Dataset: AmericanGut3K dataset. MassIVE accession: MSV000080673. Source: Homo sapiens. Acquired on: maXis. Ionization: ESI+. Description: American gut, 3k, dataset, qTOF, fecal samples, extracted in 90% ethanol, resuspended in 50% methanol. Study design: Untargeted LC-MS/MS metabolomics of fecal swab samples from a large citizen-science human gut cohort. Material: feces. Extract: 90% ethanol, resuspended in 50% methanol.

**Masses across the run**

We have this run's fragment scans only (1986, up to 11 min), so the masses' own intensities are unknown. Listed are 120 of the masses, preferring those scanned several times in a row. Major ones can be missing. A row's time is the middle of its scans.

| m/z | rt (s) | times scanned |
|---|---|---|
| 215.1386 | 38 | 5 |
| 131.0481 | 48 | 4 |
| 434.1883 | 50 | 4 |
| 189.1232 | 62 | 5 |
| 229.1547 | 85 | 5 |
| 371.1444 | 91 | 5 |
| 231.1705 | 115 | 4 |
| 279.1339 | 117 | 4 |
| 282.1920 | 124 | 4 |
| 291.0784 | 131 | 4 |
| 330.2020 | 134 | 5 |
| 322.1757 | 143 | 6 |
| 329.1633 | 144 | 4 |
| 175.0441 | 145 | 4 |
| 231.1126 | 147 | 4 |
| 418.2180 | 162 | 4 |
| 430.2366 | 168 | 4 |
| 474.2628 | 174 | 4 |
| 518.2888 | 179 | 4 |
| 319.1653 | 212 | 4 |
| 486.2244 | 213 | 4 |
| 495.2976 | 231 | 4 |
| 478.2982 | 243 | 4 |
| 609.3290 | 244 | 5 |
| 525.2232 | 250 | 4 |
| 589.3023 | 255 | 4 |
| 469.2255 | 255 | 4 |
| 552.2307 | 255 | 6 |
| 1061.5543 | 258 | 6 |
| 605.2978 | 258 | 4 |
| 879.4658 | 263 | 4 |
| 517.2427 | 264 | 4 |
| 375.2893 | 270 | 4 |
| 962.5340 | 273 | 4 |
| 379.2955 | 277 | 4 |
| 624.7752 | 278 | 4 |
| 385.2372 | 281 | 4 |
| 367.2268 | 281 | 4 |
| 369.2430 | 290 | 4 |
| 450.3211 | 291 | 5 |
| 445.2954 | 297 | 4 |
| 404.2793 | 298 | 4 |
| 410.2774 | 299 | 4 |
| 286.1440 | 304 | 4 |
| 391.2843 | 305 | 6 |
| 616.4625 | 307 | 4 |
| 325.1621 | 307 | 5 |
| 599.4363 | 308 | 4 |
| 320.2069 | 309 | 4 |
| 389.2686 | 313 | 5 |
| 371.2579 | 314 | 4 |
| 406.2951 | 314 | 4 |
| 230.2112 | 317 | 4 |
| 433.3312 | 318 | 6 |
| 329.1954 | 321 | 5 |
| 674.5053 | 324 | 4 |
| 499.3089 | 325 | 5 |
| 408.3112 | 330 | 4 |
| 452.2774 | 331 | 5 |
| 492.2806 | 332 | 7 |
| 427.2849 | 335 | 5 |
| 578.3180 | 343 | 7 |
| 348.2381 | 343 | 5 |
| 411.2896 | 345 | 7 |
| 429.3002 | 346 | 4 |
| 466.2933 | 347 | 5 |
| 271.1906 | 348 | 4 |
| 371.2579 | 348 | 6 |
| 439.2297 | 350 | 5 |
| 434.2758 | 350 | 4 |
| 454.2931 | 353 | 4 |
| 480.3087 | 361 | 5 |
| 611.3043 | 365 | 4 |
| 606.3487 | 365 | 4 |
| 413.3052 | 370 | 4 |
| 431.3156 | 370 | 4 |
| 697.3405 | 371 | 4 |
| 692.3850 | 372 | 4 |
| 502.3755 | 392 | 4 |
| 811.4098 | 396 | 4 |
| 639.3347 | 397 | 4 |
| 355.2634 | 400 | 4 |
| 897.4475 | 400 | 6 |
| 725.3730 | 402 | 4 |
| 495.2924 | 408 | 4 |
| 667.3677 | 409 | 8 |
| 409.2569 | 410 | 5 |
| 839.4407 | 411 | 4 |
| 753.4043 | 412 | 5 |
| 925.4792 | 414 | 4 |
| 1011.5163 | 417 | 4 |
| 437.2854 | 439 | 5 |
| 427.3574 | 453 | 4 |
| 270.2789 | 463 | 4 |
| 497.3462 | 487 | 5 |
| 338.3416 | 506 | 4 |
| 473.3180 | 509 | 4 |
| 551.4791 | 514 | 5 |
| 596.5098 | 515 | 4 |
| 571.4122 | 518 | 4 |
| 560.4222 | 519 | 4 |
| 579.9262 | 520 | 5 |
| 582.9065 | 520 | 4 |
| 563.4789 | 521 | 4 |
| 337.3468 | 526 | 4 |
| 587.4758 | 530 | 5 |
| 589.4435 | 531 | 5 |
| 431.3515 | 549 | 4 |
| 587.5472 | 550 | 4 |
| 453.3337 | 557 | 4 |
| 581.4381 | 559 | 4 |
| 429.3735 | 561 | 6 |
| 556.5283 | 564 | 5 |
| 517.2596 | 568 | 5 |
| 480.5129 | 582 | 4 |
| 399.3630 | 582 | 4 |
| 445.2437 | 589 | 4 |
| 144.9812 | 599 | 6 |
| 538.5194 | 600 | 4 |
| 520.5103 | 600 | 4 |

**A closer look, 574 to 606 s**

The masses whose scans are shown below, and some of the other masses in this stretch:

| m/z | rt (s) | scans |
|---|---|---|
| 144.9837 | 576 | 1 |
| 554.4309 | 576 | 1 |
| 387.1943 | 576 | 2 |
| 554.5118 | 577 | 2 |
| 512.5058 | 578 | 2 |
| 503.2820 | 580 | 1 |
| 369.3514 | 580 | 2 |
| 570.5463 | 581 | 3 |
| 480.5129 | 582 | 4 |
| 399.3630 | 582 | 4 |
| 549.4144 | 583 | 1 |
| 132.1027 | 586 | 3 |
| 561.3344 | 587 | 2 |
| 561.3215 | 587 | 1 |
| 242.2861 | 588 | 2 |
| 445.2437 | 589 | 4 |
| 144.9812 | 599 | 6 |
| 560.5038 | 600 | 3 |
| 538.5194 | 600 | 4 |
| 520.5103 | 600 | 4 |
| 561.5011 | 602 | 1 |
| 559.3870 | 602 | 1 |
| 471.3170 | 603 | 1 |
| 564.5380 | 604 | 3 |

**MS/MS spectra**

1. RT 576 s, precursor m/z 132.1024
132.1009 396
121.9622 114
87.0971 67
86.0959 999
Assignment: Likely formula C6H13NO2 ([M+H]+, ion C6H14NO2+). Class: Carboxylic acids and derivatives.
Structure candidates for C6H13NO2 [M+H]+, most likely first:
  Leucine, CC(C)CC(N)C(=O)O: 0.40
  Isoleucine, CCC(C)C(N)C(=O)O: 0.08
  none of these: 0.52

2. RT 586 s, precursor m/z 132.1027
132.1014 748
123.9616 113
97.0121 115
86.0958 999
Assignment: Likely formula C6H13NO2 ([M+H]+, ion C6H14NO2+). A better scan would help confirm this.
Structure candidates for C6H13NO2 [M+H]+, most likely first:
  Leucine, CC(C)CC(N)C(=O)O: 0.28
  none of these: 0.72

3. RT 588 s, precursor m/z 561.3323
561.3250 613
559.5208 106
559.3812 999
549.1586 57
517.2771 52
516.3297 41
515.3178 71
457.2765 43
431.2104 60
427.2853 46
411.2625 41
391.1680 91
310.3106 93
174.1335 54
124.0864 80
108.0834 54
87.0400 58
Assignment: By mass alone: 174.1335 C6H16N5O+, 124.0864 C6H10N3+. No formula scored well. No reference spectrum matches.

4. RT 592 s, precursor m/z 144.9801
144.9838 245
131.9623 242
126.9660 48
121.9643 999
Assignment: Best ion formula, uncertain: C5H2N2NaS+. Some main peaks are unassigned, so the spectrum may be mixed.

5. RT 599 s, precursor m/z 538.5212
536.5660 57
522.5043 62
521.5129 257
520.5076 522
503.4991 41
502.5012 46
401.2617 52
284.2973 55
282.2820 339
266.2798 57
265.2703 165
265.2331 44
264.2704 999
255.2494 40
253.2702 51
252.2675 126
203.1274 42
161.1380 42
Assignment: Losses from the precursor: H2O to 520.5076. Ion formula C34H68NO3+; adduct and structure open. A better scan would help confirm this.

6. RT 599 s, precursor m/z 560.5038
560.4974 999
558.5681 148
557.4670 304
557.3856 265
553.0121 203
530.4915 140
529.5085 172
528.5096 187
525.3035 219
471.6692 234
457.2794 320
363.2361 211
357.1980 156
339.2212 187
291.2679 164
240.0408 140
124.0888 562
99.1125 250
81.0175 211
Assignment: Losses from the precursor: CH2O to 530.4915. Best ion formula, uncertain: C36H66NO3+. A better scan would help confirm this.

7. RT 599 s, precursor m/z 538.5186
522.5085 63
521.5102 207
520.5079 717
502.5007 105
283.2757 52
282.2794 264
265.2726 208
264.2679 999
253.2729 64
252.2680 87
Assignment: Cer 18:1;O2/16:0, C34H67NO3, [M+H]+; ceramide by its class-specific fragments. Double-bond positions are not determined.

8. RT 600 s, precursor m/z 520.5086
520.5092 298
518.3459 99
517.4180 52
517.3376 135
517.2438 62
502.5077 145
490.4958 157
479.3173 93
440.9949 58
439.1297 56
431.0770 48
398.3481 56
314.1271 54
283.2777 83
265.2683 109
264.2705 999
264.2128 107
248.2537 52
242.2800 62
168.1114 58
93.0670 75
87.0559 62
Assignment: Comes out with scan 7, and together they fit one molecule, C34H67NO3, as [M+H]+ there and [M+H-H2O]+ here. So this ion is probably C34H66NO2+.

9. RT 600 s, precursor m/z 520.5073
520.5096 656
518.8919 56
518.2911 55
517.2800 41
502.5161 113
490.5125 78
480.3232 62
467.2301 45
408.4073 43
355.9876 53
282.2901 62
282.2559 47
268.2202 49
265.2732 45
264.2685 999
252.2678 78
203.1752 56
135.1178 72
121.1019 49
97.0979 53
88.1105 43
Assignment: Appears at about the same time as scan 7, and the two masses fit one molecule, C34H67NO3, as [M+H]+ there and [M+H-H2O]+ here. The ion is then C34H66NO2+.

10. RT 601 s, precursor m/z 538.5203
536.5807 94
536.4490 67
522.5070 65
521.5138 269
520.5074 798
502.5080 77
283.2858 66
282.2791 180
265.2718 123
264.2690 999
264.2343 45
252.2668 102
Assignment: Fragment formulas: 520.5074 C34H66NO2+, 264.2690 C18H34N+. Cer 18:1;O2/16:0, C34H67NO3, [M+H]+; ceramide by its class-specific fragments.

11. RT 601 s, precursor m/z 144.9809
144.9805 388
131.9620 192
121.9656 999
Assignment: Likely inorganic or metal-containing ion.

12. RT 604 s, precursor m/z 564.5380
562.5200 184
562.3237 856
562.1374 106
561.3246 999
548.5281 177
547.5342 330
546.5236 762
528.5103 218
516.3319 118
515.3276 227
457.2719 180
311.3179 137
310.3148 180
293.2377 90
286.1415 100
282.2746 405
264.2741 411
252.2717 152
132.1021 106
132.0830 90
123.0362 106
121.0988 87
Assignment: Assigned ions: 546.5236 C36H68NO2+, 528.5103 C36H66NO+, 132.1021 C6H14NO2+. Ion formula C36H70NO3+; adduct and structure open. Some main peaks are unassigned, so the spectrum may be mixed.

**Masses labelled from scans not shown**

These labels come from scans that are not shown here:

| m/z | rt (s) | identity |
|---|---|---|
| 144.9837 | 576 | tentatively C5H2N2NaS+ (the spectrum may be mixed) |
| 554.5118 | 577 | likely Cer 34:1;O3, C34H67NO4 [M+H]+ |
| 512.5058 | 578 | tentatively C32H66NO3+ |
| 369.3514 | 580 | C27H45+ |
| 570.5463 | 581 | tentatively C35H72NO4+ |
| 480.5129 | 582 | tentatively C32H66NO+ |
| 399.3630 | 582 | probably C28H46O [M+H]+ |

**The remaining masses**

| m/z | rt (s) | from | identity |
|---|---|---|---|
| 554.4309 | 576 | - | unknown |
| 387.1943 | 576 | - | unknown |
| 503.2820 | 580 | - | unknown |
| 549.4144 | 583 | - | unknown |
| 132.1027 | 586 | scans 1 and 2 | probably C6H13NO2 [M+H]+ |
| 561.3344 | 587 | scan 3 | unknown |
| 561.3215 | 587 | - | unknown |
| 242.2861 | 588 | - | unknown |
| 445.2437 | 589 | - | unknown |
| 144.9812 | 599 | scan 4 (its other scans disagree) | tentatively C5H2N2NaS+ (the spectrum may be mixed) |
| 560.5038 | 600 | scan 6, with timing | tentatively C36H66NO3+, though it may just be [M+Na]+ of the molecule that gives 538.5194 (Cer 18:1;O2/16:0) |
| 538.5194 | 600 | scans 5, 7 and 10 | Cer 18:1;O2/16:0, C34H67NO3 [M+H]+ |
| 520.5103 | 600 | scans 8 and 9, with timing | probably [M+H-H2O]+ of the molecule that gives 538.5194 (Cer 18:1;O2/16:0) |
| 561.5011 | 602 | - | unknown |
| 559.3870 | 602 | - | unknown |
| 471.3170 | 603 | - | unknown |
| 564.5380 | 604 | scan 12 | probably C36H70NO3+ (the spectrum may be mixed) |

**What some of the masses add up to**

- At 600 s, 2 masses probably come from one molecule, Cer 18:1;O2/16:0 (C34H67NO3): 538.5194 [M+H]+ and 520.5103 [M+H-H2O]+.